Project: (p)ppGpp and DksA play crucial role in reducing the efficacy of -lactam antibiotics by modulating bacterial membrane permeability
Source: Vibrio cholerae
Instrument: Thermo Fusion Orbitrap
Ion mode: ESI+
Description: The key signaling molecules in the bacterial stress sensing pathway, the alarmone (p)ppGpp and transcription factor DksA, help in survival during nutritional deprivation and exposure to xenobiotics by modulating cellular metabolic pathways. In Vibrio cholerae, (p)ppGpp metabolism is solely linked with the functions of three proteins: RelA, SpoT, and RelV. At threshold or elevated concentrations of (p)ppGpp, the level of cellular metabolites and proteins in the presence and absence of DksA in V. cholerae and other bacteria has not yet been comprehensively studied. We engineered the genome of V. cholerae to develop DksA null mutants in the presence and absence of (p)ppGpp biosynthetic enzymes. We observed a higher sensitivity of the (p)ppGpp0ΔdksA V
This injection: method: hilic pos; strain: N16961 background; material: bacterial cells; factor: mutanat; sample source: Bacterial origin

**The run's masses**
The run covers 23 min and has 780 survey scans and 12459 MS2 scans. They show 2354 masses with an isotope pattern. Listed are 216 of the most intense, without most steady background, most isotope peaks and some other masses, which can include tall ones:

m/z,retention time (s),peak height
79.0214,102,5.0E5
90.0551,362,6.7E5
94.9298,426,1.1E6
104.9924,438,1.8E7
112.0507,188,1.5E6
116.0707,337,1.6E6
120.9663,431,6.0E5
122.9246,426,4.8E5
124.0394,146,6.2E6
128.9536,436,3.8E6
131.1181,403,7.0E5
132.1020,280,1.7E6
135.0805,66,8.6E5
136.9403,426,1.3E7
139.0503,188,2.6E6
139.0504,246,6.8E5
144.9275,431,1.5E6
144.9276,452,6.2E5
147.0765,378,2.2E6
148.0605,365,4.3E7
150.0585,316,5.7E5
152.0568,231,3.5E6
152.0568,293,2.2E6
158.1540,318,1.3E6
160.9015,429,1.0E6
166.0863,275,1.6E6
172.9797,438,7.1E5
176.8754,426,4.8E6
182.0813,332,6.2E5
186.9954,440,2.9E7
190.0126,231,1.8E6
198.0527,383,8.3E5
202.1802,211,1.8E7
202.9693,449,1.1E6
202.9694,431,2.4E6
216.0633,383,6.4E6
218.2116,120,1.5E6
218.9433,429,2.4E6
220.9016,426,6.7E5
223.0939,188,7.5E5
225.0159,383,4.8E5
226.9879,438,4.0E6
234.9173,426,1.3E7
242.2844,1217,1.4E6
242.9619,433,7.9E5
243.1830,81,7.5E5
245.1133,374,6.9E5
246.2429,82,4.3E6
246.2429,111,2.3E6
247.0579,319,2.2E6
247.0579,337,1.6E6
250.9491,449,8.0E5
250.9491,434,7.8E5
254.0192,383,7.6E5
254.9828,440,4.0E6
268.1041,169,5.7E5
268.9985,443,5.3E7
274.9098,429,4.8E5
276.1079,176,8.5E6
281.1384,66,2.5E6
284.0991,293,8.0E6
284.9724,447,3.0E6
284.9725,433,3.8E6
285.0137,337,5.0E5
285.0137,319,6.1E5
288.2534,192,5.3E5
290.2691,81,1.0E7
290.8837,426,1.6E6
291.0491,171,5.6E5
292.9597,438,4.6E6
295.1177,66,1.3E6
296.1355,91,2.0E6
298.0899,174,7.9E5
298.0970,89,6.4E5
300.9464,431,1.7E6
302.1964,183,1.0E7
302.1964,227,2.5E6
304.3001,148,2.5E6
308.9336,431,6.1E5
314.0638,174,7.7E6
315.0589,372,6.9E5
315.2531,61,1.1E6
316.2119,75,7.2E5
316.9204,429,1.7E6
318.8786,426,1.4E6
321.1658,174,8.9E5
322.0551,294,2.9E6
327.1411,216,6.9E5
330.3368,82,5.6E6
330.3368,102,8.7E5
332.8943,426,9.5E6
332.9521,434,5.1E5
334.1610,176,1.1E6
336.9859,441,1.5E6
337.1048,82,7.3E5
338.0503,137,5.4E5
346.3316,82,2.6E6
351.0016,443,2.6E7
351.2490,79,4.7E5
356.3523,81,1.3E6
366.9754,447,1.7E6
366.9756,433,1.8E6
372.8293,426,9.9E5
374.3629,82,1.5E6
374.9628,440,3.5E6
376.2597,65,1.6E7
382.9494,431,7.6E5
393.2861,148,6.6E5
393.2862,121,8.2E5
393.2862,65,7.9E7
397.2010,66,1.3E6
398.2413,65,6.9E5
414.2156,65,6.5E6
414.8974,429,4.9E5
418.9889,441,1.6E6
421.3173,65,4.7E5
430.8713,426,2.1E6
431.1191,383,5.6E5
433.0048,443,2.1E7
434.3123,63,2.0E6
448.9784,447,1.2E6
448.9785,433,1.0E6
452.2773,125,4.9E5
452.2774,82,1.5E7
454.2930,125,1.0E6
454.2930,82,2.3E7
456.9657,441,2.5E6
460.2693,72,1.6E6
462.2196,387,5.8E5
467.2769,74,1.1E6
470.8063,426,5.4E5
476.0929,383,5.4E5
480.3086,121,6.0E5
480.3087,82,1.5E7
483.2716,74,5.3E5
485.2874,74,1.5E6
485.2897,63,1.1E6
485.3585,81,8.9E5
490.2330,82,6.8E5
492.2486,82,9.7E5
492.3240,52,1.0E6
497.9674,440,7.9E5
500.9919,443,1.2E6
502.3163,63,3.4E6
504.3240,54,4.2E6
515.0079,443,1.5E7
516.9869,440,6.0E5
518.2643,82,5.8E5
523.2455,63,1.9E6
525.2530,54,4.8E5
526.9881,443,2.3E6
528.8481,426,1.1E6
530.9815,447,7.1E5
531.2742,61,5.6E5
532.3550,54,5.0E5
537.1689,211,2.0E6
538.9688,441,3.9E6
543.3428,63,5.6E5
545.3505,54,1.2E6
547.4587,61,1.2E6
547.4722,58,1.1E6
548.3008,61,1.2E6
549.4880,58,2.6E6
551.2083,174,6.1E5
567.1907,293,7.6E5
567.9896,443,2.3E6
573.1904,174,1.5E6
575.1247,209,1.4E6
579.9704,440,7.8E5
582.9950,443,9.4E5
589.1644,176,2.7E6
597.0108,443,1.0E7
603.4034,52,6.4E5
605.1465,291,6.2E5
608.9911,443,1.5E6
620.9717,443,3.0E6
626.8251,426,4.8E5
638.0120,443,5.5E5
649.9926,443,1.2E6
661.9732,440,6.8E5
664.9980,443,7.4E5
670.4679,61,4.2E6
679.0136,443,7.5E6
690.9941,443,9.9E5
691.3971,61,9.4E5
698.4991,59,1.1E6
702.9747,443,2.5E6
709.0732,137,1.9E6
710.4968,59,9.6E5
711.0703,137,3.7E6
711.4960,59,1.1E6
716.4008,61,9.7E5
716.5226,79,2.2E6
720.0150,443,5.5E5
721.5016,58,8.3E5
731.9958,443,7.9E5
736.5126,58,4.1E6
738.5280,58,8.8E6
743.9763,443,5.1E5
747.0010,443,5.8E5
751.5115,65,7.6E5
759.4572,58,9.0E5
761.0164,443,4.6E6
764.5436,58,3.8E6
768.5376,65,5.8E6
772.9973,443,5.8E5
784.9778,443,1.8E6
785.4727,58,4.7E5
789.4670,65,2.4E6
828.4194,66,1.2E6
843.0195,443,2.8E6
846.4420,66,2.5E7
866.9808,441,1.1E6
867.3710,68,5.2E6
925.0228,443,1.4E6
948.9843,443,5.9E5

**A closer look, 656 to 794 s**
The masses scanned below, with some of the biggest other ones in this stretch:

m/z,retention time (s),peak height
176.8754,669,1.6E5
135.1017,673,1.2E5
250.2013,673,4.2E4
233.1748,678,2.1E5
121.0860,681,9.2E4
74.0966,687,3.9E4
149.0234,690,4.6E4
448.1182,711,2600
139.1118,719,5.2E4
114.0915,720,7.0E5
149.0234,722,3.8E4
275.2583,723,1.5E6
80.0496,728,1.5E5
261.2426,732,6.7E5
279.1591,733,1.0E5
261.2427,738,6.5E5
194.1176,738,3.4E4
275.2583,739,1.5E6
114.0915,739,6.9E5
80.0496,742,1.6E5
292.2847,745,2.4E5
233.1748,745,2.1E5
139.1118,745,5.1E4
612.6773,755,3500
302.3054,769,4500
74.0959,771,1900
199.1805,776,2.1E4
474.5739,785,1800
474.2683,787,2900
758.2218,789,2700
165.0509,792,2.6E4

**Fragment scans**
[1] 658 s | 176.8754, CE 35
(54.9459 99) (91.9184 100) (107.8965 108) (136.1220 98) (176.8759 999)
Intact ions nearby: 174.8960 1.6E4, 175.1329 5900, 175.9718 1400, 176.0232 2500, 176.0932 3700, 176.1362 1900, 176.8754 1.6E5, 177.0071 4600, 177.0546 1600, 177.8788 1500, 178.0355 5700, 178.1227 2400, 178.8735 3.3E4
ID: Reads as inorganic or metal-containing ion.

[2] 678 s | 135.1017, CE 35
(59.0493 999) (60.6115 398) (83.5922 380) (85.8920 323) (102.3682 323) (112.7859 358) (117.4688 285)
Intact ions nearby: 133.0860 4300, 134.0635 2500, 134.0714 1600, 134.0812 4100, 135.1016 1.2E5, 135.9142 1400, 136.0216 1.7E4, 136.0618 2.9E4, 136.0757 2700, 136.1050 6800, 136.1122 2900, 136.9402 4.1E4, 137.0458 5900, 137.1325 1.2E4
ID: Composition C6H15O3+; not identified further. A better scan would help confirm this. Some main peaks are unassigned, so the spectrum may be mixed.

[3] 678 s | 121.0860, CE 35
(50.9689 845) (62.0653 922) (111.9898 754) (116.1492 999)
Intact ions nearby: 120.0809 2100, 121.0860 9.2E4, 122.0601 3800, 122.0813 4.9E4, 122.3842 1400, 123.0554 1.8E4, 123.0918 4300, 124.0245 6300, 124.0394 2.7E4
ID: Likely formula C5H12O3 ([M+H]+, ion C5H13O3+). Some main peaks are unassigned, so the spectrum may be mixed.

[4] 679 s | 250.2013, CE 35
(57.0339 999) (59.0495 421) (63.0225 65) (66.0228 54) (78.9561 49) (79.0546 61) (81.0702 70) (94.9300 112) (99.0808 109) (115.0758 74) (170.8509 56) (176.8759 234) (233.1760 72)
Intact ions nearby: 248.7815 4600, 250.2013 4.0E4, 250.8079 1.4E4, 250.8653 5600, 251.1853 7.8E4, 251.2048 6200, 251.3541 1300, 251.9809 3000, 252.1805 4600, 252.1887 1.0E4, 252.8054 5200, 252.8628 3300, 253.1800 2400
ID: Ion formula probably C12H28NO4+.
Chance of each structure for C12H24O4 [M+NH4]+:
- C=CCOCC(C)OCC(C)OCC(C)O (31%)
- 2-[2-(2-prop-2-enoxypropoxy)propoxy]propan-1-ol, C=CCOC(C)COC(C)COC(C)CO (5%)
- something else (64%)
Fragment ions:
- m/z 233.1760 C12H25O4+ (NH3 lost)
- m/z 115.0758 C6H11O2+
- m/z 99.0808 C6H11O+
- m/z 81.0702 C6H9+
- m/z 79.0546 C6H7+
- m/z 63.0225 C5H3+
- m/z 59.0495 C3H7O+
- m/z 57.0339 C3H5O+

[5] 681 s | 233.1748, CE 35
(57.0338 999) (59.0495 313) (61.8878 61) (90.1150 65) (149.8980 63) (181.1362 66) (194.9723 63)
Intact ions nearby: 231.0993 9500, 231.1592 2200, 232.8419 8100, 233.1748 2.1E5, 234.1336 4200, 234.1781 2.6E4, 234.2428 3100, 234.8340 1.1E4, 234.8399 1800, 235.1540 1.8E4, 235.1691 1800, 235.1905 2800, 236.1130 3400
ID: Ion formula probably C12H25O4+.
Chance of each structure:
- CC=COC(C)COCC(C)OCC(C)O as [M+H]+ (in silico) (5%)
- Tetrapropylene glycol, CC(O)COC(C)COC(C)COC(C)CO as [M+H-H2O]+ (5%)
- something else (90%)
Fragment ions:
- m/z 59.0495 C3H7O+
- m/z 57.0338 C3H5O+

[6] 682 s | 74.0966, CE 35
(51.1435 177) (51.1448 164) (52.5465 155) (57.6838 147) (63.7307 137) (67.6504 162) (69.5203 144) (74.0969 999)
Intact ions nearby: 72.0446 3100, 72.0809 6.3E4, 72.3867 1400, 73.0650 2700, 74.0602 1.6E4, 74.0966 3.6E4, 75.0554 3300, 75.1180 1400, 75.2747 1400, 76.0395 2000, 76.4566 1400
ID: Ion formula probably C4H12N+. A better scan would help confirm this.

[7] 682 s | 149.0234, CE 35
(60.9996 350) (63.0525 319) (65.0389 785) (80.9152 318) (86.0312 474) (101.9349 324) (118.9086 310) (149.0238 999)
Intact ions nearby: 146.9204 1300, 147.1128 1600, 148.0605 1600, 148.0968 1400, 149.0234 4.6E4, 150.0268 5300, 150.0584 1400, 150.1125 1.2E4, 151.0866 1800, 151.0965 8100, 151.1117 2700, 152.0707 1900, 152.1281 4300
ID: Composition C8H5O3+; not identified further. Possibly formed in the source. Some main peaks are unassigned, so the spectrum may be mixed.

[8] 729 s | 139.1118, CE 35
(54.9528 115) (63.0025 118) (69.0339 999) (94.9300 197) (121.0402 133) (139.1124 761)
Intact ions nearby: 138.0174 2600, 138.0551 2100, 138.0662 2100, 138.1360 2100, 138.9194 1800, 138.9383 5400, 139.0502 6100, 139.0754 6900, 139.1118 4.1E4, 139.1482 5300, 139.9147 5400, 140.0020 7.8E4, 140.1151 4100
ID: Composition C9H15O+; not identified further.
Chance of each structure for C9H14O [M+H]+:
- Isophorone, CC1=CC(=O)CC(C)(C)C1 (34%)
- something else (66%)
Fragment ions:
- m/z 139.1124 C9H15O+ (precursor)
- m/z 69.0339 C4H5O+ (C5H10 lost)

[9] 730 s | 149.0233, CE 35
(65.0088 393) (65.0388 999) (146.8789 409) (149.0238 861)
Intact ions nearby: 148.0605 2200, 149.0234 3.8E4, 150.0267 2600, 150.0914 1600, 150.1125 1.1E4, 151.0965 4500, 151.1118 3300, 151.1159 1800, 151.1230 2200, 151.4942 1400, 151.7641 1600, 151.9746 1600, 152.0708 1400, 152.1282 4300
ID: Composition C8H5O3+; not identified further.
Fragment ions:
- m/z 149.0238 C8H5O3+ (precursor)
- m/z 65.0388 C5H5+ (C3O3 lost)

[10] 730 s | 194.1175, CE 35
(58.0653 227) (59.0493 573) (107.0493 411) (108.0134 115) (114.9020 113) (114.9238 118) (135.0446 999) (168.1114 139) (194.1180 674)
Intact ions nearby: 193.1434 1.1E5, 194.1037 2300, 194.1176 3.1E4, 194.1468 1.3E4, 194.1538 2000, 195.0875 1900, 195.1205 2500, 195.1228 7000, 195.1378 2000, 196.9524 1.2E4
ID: Composition C11H16NO2+; not identified further.
Chance of each structure for C11H16NO2 [M]+:
- (4-carboxyphenyl)methyl-trimethylazanium, C[N+](C)(C)Cc1ccc(C(=O)O)cc1 (33%)
- something else (67%)
Fragment ions:
- m/z 194.1180 C11H16NO2+ (precursor)
- m/z 135.0446 C8H7O2+ (C3H9N lost)
- m/z 107.0493 C7H7O+ (C4H9NO lost)
- m/z 59.0493 C3H7O+
- m/z 58.0653 C3H8N+

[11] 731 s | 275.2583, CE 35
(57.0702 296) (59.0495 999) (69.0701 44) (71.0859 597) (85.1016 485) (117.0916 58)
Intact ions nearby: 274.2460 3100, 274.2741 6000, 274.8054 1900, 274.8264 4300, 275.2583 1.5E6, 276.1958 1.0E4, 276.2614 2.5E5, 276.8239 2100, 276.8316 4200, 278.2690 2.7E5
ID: Likely formula C16H34O3 ([M+H]+, ion C16H35O3+).
Chance of each structure for C16H34O3 [M+H]+:
- 1-(1-decoxypropan-2-yloxy)propan-2-ol, CCCCCCCCCCOCC(C)OCC(C)O (11%)
- CC(C)CCCC(C)CCOCC(C)OCC(C)O (in silico) (8%)
- something else (81%)
Fragment ions:
- m/z 117.0916 C6H13O2+
- m/z 85.1016 C6H13+
- m/z 71.0859 C5H11+
- m/z 69.0701 C5H9+
- m/z 59.0495 C3H7O+
- m/z 57.0702 C4H9+

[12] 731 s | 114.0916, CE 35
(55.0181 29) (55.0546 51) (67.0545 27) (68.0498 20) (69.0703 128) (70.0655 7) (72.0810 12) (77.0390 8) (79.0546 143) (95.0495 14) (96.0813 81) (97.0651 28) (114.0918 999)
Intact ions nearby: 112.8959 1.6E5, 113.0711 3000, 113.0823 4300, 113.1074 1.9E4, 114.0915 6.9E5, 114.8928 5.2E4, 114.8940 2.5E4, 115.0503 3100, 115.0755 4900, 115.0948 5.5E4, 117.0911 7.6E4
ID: Composition C6H12NO+; not identified further.
Fragment ions:
- m/z 114.0918 C6H12NO+ (precursor)
- m/z 97.0651 C6H9O+ (NH3 lost)
- m/z 96.0813 C6H10N+ (H2O lost)
- m/z 79.0546 C6H7+ (H2O + NH3 lost)
- m/z 72.0810 C4H10N+ (C2H2O lost)
- m/z 70.0655 C4H8N+ (C2H4O lost)
- m/z 69.0703 C5H9+ (CH3NO lost)
- m/z 68.0498 C4H6N+ (C2H6O lost)
- m/z 67.0545 C5H7+ (CH5NO lost)
- m/z 55.0546 C4H7+ (C2H5NO lost)
- m/z 55.0181 C3H3O+ (C3H9N lost)

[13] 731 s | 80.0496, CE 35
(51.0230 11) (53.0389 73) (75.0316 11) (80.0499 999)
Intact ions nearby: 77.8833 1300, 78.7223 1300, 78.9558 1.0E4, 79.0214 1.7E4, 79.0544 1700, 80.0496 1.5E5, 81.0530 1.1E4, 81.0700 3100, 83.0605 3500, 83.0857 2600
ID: Composition C5H6N+; not identified further.
Fragment ions:
- m/z 80.0499 C5H6N+ (precursor)
- m/z 53.0389 C4H5+ (HCN lost)
- m/z 51.0230 C4H3+ (CH3N lost)

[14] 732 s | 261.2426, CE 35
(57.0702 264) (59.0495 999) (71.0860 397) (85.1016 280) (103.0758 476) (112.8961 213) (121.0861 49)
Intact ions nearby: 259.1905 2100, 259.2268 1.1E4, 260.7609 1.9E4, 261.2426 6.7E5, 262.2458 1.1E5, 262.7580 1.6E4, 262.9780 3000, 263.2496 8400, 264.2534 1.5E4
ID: Likely formula C15H32O3 ([M+H]+, ion C15H33O3+).
Chance of each structure for C15H32O3 [M+H]+:
- 1-[2-(2-methoxyethoxy)ethoxy]decane, CCCCCCCCCCOCCOCCOC (45%)
- something else (55%)
Fragment ions:
- m/z 121.0861 C5H13O3+
- m/z 103.0758 C5H11O2+
- m/z 85.1016 C6H13+
- m/z 71.0860 C5H11+
- m/z 59.0495 C3H7O+
- m/z 57.0702 C4H9+

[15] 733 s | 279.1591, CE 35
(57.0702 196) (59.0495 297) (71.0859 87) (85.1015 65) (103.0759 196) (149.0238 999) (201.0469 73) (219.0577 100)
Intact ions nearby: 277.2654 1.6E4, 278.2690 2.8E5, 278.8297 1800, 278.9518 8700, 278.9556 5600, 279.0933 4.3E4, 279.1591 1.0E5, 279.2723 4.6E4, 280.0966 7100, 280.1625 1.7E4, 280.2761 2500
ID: Composition C16H23O4+; not identified further.
Chance of each structure for C16H22O4 [M+H]+:
- Octyl hydrogen phthalate, CCCCCCCCOC(=O)c1ccccc1C(=O)O (16%)
- Diisobutyl phthalate, CC(C)COC(=O)c1ccccc1C(=O)OCC(C)C (6%)
- Dibutyl phthalate, CCCCOC(=O)c1ccccc1C(=O)OCCCC (6%)
- something else (72%)
Fragment ions:
- m/z 149.0238 C8H5O3+
- m/z 103.0759 C5H11O2+
- m/z 85.1015 C6H13+
- m/z 71.0859 C5H11+
- m/z 59.0495 C3H7O+
- m/z 57.0702 C4H9+

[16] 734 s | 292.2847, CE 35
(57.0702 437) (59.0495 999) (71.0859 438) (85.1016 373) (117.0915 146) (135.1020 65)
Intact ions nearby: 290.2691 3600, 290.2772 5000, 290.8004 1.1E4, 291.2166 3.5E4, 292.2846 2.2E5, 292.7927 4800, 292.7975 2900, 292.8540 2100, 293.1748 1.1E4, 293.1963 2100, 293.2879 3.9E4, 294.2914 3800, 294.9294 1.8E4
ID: Likely formula C16H34O3 ([M+NH4]+, ion C16H38NO3+).
Fragment ions:
- m/z 135.1020 C6H15O3+
- m/z 117.0915 C6H13O2+
- m/z 85.1016 C6H13+
- m/z 71.0859 C5H11+
- m/z 59.0495 C3H7O+
- m/z 57.0702 C4H9+

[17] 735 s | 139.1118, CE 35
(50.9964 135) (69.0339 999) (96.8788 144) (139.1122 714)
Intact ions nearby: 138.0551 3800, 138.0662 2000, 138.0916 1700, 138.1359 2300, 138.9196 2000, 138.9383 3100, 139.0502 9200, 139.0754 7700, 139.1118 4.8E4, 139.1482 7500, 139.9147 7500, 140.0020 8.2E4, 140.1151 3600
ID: Composition C9H15O+; not identified further.
Chance of each structure for C9H14O [M+H]+:
- Isophorone, CC1=CC(=O)CC(C)(C)C1 (37%)
- something else (63%)
Fragment ions:
- m/z 139.1122 C9H15O+ (precursor)
- m/z 69.0339 C4H5O+ (C5H10 lost)

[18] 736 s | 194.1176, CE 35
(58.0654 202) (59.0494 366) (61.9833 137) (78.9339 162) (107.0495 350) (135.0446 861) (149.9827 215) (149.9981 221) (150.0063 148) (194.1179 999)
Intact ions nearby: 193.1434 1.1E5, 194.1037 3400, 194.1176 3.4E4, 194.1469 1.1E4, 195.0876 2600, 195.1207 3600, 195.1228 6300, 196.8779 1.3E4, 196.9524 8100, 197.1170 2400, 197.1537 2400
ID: Composition C11H16NO2+; not identified further.
Chance of each structure for C11H16NO2 [M]+:
- (4-carboxyphenyl)methyl-trimethylazanium, C[N+](C)(C)Cc1ccc(C(=O)O)cc1 (16%)
- something else (84%)
Fragment ions:
- m/z 194.1179 C11H16NO2+ (precursor)
- m/z 135.0446 C8H7O2+ (C3H9N lost)
- m/z 107.0495 C7H7O+ (C4H9NO lost)
- m/z 59.0494 C3H7O+
- m/z 58.0654 C3H8N+

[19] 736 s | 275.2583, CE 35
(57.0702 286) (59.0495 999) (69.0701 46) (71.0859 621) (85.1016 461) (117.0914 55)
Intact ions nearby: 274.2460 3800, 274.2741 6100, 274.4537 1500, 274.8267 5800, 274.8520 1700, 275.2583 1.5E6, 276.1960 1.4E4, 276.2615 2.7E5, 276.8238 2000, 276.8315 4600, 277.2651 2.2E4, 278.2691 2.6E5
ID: Likely formula C16H34O3 ([M+H]+, ion C16H35O3+).
Chance of each structure for C16H34O3 [M+H]+:
- 1-(1-decoxypropan-2-yloxy)propan-2-ol, CCCCCCCCCCOCC(C)OCC(C)O (11%)
- CC(C)CCCC(C)CCOCC(C)OCC(C)O (in silico) (8%)
- something else (81%)
Fragment ions:
- m/z 117.0914 C6H13O2+
- m/z 85.1016 C6H13+
- m/z 71.0859 C5H11+
- m/z 69.0701 C5H9+
- m/z 59.0495 C3H7O+
- m/z 57.0702 C4H9+

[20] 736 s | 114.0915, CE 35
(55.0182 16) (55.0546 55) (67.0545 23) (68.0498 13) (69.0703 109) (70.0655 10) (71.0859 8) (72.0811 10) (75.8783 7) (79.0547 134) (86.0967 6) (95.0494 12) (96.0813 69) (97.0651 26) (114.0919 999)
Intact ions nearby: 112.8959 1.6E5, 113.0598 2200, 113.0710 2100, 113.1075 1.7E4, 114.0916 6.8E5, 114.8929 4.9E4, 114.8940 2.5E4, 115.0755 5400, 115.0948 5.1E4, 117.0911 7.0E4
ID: Composition C6H12NO+; not identified further.
Fragment ions:
- m/z 114.0919 C6H12NO+ (precursor)
- m/z 97.0651 C6H9O+ (NH3 lost)
- m/z 96.0813 C6H10N+ (H2O lost)
- m/z 86.0967 C5H12N+ (CO lost)
- m/z 79.0547 C6H7+ (H2O + NH3 lost)
- m/z 72.0811 C4H10N+ (C2H2O lost)
- m/z 71.0859 C5H11+ (HNCO lost)
- m/z 70.0655 C4H8N+ (C2H4O lost)
- m/z 69.0703 C5H9+ (CH3NO lost)
- m/z 68.0498 C4H6N+ (C2H6O lost)
- m/z 67.0545 C5H7+ (CH5NO lost)
- m/z 55.0546 C4H7+ (C2H5NO lost)
- m/z 55.0182 C3H3O+ (C3H9N lost)

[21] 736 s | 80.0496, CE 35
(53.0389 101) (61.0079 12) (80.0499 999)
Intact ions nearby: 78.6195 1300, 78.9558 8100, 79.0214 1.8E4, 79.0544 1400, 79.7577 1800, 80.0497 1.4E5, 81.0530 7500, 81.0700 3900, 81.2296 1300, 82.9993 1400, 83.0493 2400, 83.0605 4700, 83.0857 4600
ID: Composition C5H6N+; not identified further.
Fragment ions:
- m/z 80.0499 C5H6N+ (precursor)
- m/z 53.0389 C4H5+ (HCN lost)

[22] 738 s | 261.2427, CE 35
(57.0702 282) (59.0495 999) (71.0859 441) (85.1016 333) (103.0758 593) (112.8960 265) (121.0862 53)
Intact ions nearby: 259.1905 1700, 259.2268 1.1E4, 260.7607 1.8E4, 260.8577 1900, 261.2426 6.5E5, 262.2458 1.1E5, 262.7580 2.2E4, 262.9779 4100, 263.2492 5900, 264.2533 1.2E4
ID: Likely formula C15H32O3 ([M+H]+, ion C15H33O3+). Class: Organooxygen compounds.
Chance of each structure for C15H32O3 [M+H]+:
- 1-[2-(2-methoxyethoxy)ethoxy]decane, CCCCCCCCCCOCCOCCOC (45%)
- something else (55%)
Fragment ions:
- m/z 121.0862 C5H13O3+
- m/z 103.0758 C5H11O2+
- m/z 85.1016 C6H13+
- m/z 71.0859 C5H11+
- m/z 59.0495 C3H7O+
- m/z 57.0702 C4H9+

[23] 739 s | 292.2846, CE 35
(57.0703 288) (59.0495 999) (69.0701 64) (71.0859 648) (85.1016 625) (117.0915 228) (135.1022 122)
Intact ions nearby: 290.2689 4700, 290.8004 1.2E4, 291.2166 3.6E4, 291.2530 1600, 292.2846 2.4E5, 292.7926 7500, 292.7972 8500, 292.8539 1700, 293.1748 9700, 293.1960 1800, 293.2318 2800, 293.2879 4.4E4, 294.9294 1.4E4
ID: Likely formula C16H34O3 ([M+NH4]+, ion C16H38NO3+).
Fragment ions:
- m/z 135.1022 C6H15O3+
- m/z 117.0915 C6H13O2+
- m/z 85.1016 C6H13+
- m/z 71.0859 C5H11+
- m/z 69.0701 C5H9+
- m/z 59.0495 C3H7O+
- m/z 57.0703 C4H9+

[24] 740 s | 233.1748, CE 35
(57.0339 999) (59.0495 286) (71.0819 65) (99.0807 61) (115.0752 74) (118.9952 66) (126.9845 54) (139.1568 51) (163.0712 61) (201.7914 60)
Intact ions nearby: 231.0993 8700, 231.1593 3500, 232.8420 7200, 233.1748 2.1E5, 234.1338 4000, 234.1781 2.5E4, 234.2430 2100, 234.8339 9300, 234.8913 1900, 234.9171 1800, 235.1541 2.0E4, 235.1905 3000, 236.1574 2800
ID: Composition C12H25O4+; not identified further.
Chance of each structure:
- C=CCOCC(C)OCC(C)OCC(C)O as [M+H]+ (15%)
- Tetrapropylene glycol, CC(O)COC(C)COC(C)COC(C)CO as [M+H-H2O]+ (5%)
- something else (80%)
Fragment ions:
- m/z 115.0752 C6H11O2+
- m/z 99.0807 C6H11O+
- m/z 59.0495 C3H7O+
- m/z 57.0339 C3H5O+

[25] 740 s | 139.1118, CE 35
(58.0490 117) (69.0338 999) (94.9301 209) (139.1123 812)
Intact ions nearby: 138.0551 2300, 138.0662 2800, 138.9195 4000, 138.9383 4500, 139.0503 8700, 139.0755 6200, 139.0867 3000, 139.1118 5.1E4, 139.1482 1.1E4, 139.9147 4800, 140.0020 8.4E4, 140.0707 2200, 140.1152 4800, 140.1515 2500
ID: Composition C9H15O+; not identified further.
Chance of each structure for C9H14O [M+H]+:
- Isophorone, CC1=CC(=O)CC(C)(C)C1 (37%)
- something else (63%)
Fragment ions:
- m/z 139.1123 C9H15O+ (precursor)
- m/z 69.0338 C4H5O+ (C5H10 lost)

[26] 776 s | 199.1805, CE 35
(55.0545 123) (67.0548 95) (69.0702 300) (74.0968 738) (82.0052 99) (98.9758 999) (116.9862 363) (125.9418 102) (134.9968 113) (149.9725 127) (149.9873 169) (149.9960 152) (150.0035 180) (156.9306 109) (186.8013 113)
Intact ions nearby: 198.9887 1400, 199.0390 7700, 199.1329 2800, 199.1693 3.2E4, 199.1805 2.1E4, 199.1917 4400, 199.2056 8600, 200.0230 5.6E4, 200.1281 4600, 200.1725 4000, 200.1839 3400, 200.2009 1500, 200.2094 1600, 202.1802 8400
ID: Ion formula probably C11H23N2O+. Some main peaks are unassigned, so the spectrum may be mixed. The spectrum may be mixed.

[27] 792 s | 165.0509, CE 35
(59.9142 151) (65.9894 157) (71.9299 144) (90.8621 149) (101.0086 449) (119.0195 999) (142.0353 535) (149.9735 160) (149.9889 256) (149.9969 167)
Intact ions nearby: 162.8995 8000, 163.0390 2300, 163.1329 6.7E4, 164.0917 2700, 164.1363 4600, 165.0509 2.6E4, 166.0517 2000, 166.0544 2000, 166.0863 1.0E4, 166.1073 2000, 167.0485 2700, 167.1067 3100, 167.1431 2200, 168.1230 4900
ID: Reads as magnesium adduct ion (MgC6H9N2O2+).

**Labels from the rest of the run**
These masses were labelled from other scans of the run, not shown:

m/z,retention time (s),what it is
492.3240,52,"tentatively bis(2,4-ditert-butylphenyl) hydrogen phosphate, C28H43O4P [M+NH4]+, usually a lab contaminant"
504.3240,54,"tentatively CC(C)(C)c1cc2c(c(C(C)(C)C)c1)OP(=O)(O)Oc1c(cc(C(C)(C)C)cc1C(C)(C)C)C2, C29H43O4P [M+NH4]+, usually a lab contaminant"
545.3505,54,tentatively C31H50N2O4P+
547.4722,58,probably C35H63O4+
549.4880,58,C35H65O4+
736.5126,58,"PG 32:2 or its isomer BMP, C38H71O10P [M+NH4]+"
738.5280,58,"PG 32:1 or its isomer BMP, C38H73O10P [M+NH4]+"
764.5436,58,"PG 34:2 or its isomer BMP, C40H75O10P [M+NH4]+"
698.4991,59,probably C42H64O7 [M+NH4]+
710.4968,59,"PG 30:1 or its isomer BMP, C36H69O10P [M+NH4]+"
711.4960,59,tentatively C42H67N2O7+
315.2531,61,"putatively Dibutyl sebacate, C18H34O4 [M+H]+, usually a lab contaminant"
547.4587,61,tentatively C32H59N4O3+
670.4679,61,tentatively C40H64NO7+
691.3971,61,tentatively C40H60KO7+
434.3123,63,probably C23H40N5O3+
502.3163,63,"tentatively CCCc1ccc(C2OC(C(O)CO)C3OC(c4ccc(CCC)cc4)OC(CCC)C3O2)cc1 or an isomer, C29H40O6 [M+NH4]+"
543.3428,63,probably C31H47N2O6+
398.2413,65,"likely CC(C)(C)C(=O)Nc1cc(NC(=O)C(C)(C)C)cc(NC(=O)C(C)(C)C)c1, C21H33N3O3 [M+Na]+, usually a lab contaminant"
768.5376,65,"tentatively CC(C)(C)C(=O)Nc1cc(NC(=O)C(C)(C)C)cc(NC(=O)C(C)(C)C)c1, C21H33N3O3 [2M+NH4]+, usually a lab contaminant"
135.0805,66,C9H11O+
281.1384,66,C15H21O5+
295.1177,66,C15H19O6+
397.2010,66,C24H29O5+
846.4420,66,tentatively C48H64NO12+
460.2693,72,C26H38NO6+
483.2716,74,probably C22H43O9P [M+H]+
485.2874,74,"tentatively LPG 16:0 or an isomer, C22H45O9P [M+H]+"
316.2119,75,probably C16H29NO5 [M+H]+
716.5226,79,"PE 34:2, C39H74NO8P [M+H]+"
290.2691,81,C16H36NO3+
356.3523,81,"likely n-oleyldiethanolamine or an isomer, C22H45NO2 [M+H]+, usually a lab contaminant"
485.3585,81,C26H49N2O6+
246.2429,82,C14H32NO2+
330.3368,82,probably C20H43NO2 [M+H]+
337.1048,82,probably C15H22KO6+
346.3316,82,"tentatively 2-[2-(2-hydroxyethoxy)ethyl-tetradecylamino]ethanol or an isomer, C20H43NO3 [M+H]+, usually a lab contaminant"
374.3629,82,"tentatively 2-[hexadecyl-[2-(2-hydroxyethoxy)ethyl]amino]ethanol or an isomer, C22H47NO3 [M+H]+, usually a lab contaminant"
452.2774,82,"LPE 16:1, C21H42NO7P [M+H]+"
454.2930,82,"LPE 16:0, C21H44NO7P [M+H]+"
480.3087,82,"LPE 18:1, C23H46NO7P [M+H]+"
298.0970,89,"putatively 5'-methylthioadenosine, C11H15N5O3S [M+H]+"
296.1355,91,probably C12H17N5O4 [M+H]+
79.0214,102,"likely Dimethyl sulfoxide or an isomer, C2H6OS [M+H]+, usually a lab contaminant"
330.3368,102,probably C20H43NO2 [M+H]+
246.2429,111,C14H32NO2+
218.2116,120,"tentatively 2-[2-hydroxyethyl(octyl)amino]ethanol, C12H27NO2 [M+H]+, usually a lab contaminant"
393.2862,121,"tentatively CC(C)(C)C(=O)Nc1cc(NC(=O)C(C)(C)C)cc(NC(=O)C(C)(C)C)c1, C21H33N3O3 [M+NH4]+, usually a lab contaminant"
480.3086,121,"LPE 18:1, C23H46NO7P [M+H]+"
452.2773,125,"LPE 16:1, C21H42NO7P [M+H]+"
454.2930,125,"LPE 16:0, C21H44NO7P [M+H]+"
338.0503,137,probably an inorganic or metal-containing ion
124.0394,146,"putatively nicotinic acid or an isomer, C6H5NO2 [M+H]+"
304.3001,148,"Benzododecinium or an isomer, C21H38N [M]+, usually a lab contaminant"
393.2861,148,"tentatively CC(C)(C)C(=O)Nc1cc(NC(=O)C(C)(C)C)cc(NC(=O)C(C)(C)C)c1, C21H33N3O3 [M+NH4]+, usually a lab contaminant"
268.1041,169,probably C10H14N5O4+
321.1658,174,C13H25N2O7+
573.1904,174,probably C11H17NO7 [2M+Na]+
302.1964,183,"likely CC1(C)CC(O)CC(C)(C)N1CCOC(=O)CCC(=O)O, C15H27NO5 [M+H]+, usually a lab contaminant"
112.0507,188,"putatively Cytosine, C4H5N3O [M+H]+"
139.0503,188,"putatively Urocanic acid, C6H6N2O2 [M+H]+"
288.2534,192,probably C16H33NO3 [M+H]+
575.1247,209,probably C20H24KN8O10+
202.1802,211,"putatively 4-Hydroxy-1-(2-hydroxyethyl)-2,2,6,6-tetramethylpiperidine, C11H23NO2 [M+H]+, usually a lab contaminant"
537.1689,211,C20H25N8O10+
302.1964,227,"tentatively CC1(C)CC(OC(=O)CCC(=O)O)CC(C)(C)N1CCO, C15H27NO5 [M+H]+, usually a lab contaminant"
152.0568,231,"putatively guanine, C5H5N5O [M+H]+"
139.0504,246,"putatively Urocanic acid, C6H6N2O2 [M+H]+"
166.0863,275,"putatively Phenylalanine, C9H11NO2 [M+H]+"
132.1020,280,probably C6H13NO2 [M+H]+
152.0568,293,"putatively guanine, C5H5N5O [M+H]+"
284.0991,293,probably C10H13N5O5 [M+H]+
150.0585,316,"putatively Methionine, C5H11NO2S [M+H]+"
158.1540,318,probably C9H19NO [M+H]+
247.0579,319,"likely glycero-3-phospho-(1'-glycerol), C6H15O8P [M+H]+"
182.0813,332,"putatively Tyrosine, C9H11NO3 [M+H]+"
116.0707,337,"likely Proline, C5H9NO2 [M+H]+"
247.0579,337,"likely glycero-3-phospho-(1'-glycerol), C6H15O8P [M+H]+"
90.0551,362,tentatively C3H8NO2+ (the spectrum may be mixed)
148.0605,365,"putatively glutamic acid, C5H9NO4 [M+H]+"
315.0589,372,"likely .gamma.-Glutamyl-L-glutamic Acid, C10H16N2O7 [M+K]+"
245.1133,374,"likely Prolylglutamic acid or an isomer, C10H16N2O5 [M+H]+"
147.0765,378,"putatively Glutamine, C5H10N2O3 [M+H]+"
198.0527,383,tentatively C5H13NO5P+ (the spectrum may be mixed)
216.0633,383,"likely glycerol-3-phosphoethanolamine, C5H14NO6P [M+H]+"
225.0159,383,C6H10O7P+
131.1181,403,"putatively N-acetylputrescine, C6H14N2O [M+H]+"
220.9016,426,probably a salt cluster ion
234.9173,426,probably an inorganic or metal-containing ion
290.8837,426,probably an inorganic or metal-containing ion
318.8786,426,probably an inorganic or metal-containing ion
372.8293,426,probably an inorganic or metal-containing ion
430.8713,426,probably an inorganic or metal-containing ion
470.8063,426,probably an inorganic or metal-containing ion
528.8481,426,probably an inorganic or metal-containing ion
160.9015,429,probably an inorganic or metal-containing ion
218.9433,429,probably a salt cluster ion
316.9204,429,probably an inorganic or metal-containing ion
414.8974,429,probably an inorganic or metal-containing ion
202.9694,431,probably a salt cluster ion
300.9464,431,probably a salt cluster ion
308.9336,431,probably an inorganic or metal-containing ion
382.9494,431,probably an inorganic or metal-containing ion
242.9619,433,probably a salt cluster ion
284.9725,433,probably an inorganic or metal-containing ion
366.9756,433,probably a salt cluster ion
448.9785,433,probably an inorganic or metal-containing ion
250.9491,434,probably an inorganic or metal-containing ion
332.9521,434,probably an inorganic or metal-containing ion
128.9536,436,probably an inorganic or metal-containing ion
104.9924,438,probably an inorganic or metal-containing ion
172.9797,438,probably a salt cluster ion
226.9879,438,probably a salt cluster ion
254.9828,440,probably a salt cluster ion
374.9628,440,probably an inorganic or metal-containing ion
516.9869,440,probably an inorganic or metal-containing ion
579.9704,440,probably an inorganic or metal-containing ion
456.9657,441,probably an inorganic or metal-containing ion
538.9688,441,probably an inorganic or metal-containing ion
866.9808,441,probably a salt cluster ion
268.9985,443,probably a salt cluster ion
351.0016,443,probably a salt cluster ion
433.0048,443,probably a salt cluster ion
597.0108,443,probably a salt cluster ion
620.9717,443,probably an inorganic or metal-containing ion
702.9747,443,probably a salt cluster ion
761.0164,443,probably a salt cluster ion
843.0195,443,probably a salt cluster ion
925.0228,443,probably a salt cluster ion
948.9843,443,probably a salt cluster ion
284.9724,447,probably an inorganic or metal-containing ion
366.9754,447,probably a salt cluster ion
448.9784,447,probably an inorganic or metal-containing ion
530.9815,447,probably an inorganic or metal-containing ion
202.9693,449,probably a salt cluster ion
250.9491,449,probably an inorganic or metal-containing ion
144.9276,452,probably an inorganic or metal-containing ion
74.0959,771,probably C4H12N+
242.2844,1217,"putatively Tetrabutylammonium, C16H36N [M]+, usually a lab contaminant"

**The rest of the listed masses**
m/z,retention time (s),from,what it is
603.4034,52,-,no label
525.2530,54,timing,"probably [M+K]+ of the molecule that gives 504.3240 (C29H43O4P), usually a lab contaminant"
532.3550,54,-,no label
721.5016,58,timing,probably [M+H]+ of the molecule that gives 738.5280 (PG 32:1 or its isomer BMP)
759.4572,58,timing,probably [M+K]+ of the molecule that gives 738.5280 (PG 32:1 or its isomer BMP)
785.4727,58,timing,probably [M+K]+ of the molecule that gives 764.5436 (PG 34:2 or its isomer BMP)
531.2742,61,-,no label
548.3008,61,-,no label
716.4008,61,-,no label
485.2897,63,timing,probably [M+H]+ of the molecule that gives 502.3163 (C29H40O6)
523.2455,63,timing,probably [M+K]+ of the molecule that gives 502.3163 (C29H40O6)
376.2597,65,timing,"probably [M+H]+ of the molecule that gives 398.2413 (C21H33N3O3), usually a lab contaminant"
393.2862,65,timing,"probably [M+NH4]+ of the molecule that gives 398.2413 (C21H33N3O3), usually a lab contaminant"
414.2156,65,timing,"probably [M+K]+ of the molecule that gives 398.2413 (C21H33N3O3), usually a lab contaminant"
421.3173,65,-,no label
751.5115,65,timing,"probably [2M+H]+ of the molecule that gives 398.2413 (C21H33N3O3), usually a lab contaminant"
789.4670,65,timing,"probably [2M+K]+ of the molecule that gives 398.2413 (C21H33N3O3), usually a lab contaminant"
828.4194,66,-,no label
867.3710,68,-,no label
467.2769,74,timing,probably [M+H-H2O]+ of the molecule that gives 485.2874 (tentatively LPG 16:0 or an isomer)
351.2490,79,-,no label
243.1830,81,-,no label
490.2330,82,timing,probably [M+K]+ of the molecule that gives 452.2774 (LPE 16:1)
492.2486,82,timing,probably [M+K]+ of the molecule that gives 454.2930 (LPE 16:0)
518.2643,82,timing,probably [M+K]+ of the molecule that gives 480.3087 (LPE 18:1)
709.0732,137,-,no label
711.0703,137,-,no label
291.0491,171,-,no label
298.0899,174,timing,probably [M+Na]+ of the molecule that gives 573.1904 (C11H17NO7)
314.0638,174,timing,probably [M+K]+ of the molecule that gives 573.1904 (C11H17NO7)
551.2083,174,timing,probably [2M+H]+ of the molecule that gives 573.1904 (C11H17NO7)
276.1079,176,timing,probably [M+H]+ of the molecule that gives 573.1904 (C11H17NO7)
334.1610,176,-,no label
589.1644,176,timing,probably [2M+K]+ of the molecule that gives 573.1904 (C11H17NO7)
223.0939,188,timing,probably [2M+H]+ of the molecule that gives 112.0507 (putatively Cytosine)
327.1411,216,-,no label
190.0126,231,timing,probably [M+K]+ of the molecule that gives 152.0568 (putatively guanine)
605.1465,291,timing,probably [2M+K]+ of the molecule that gives 284.0991 (C10H13N5O5)
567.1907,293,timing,probably [2M+H]+ of the molecule that gives 284.0991 (C10H13N5O5)
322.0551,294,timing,probably [M+K]+ of the molecule that gives 284.0991 (C10H13N5O5)
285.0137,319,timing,probably [M+K]+ of the molecule that gives 247.0579 (likely glycero-3-phospho-(1'-glycerol))
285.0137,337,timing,probably [M+K]+ of the molecule that gives 247.0579 (likely glycero-3-phospho-(1'-glycerol))
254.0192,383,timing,probably [M+K]+ of the molecule that gives 216.0633 (likely glycerol-3-phosphoethanolamine)
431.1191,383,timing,probably [2M+H]+ of the molecule that gives 216.0633 (likely glycerol-3-phosphoethanolamine)
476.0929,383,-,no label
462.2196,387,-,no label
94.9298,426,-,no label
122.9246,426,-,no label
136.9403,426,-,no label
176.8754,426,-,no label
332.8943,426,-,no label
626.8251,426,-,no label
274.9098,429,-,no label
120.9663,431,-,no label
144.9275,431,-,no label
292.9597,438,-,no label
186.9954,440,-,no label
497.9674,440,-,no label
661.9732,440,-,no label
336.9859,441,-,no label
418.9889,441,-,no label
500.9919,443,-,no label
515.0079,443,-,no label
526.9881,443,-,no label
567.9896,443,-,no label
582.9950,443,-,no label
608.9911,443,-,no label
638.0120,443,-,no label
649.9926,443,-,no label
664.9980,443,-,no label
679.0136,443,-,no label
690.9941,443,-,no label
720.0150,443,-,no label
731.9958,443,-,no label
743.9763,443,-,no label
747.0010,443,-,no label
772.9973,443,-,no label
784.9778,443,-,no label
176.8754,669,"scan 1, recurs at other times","probably an inorganic or metal-containing ion (perhaps background, or a peak's tail)"
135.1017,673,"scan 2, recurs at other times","probably C6H15O3+ (the spectrum may be mixed) (perhaps background, or a peak's tail)"
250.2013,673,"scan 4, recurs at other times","tentatively C12H28NO4+ (perhaps background, or a peak's tail)"
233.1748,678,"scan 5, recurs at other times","tentatively C12H25O4+ (perhaps background, or a peak's tail)"
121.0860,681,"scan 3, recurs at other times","probably C5H12O3 [M+H]+ (the spectrum may be mixed) (perhaps background, or a peak's tail)"
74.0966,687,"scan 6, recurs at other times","tentatively C4H12N+ (perhaps background, or a peak's tail)"
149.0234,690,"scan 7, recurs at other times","probably C8H5O3+ (the spectrum may be mixed) (perhaps background, or a peak's tail)"
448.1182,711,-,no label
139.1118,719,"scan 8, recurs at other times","C9H15O+ (perhaps background, or a peak's tail)"
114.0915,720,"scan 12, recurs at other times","C6H12NO+ (perhaps background, or a peak's tail)"
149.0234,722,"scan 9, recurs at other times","C8H5O3+ (perhaps background, or a peak's tail)"
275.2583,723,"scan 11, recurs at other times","probably C16H34O3 [M+H]+ (perhaps background, or a peak's tail)"
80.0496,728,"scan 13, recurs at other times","C5H6N+ (perhaps background, or a peak's tail)"
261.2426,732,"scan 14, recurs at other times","probably C15H32O3 [M+H]+ (perhaps background, or a peak's tail)"
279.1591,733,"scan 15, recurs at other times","C16H23O4+ (perhaps background, or a peak's tail)"
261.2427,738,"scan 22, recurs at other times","probably C15H32O3 [M+H]+ (perhaps background, or a peak's tail)"
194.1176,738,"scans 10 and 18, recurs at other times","C11H16NO2+ (perhaps background, or a peak's tail)"
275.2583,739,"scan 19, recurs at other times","probably C16H34O3 [M+H]+ (perhaps background, or a peak's tail)"
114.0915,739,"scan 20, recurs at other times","C6H12NO+ (perhaps background, or a peak's tail)"
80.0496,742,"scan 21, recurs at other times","C5H6N+ (perhaps background, or a peak's tail)"
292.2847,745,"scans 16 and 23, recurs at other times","probably C16H34O3 [M+NH4]+ (perhaps background, or a peak's tail)"
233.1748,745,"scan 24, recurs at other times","C12H25O4+ (perhaps background, or a peak's tail)"
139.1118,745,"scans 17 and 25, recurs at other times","C9H15O+ (perhaps background, or a peak's tail)"
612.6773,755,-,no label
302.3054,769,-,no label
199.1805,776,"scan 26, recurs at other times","tentatively C11H23N2O+ (the spectrum may be mixed) (perhaps background, or a peak's tail)"
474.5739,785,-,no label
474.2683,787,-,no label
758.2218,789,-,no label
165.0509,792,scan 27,probably a magnesium adduct ion

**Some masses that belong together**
- At 54 s, 2 masses probably come from one molecule, tentatively CC(C)(C)c1cc2c(c(C(C)(C)C)c1)OP(=O)(O)Oc1c(cc(C(C)(C)C)cc1C(C)(C)C)C2 (C29H43O4P), usually a lab contaminant: 504.3240 [M+NH4]+ and 525.2530 [M+K]+.
- At 58 s, 3 masses probably come from one molecule, PG 32:1 or its isomer BMP (C38H73O10P): 738.5280 [M+NH4]+, 721.5016 [M+H]+ and 759.4572 [M+K]+.
- At 58 s, 2 masses probably come from one molecule, PG 34:2 or its isomer BMP (C40H75O10P): 764.5436 [M+NH4]+ and 785.4727 [M+K]+.
- At 63 s, 3 masses probably come from one molecule, tentatively CCCc1ccc(C2OC(C(O)CO)C3OC(c4ccc(CCC)cc4)OC(CCC)C3O2)cc1 or an isomer (C29H40O6): 502.3163 [M+NH4]+, 485.2897 [M+H]+ and 523.2455 [M+K]+.
- At 65 s, 6 masses probably come from one molecule, likely CC(C)(C)C(=O)Nc1cc(NC(=O)C(C)(C)C)cc(NC(=O)C(C)(C)C)c1 (C21H33N3O3), usually a lab contaminant: 398.2413 [M+Na]+, 376.2597 [M+H]+, 393.2862 [M+NH4]+, 414.2156 [M+K]+, 751.5115 [2M+H]+ and 789.4670 [2M+K]+.
- At 74 s, 2 masses probably come from one molecule, tentatively LPG 16:0 or an isomer (C22H45O9P): 485.2874 [M+H]+ and 467.2769 [M+H-H2O]+.
- At 82 s, 2 masses probably come from one molecule, LPE 16:0 (C21H44NO7P): 454.2930 [M+H]+ and 492.2486 [M+K]+.
- At 82 s, 2 masses probably come from one molecule, LPE 16:1 (C21H42NO7P): 452.2774 [M+H]+ and 490.2330 [M+K]+.
- At 82 s, 2 masses probably come from one molecule, LPE 18:1 (C23H46NO7P): 480.3087 [M+H]+ and 518.2643 [M+K]+.
- At 174 s, 6 masses probably come from one molecule, C11H17NO7: 573.1904 [2M+Na]+, 276.1079 [M+H]+, 298.0899 [M+Na]+, 314.0638 [M+K]+, 551.2083 [2M+H]+ and 589.1644 [2M+K]+.
- At 188 s, 2 masses probably come from one molecule, putatively Cytosine (C4H5N3O): 112.0507 [M+H]+ and 223.0939 [2M+H]+.
- At 231 s, 2 masses probably come from one molecule, putatively guanine (C5H5N5O): 152.0568 [M+H]+ and 190.0126 [M+K]+.
- At 293 s, 4 masses probably come from one molecule, C10H13N5O5: 284.0991 [M+H]+, 322.0551 [M+K]+, 567.1907 [2M+H]+ and 605.1465 [2M+K]+.
- At 319 s, 2 masses probably come from one molecule, likely glycero-3-phospho-(1'-glycerol) (C6H15O8P): 247.0579 [M+H]+ and 285.0137 [M+K]+.
- At 337 s, 2 masses probably come from one molecule, likely glycero-3-phospho-(1'-glycerol) (C6H15O8P): 247.0579 [M+H]+ and 285.0137 [M+K]+.
- At 383 s, 3 masses probably come from one molecule, likely glycerol-3-phosphoethanolamine (C5H14NO6P): 216.0633 [M+H]+, 254.0192 [M+K]+ and 431.1191 [2M+H]+.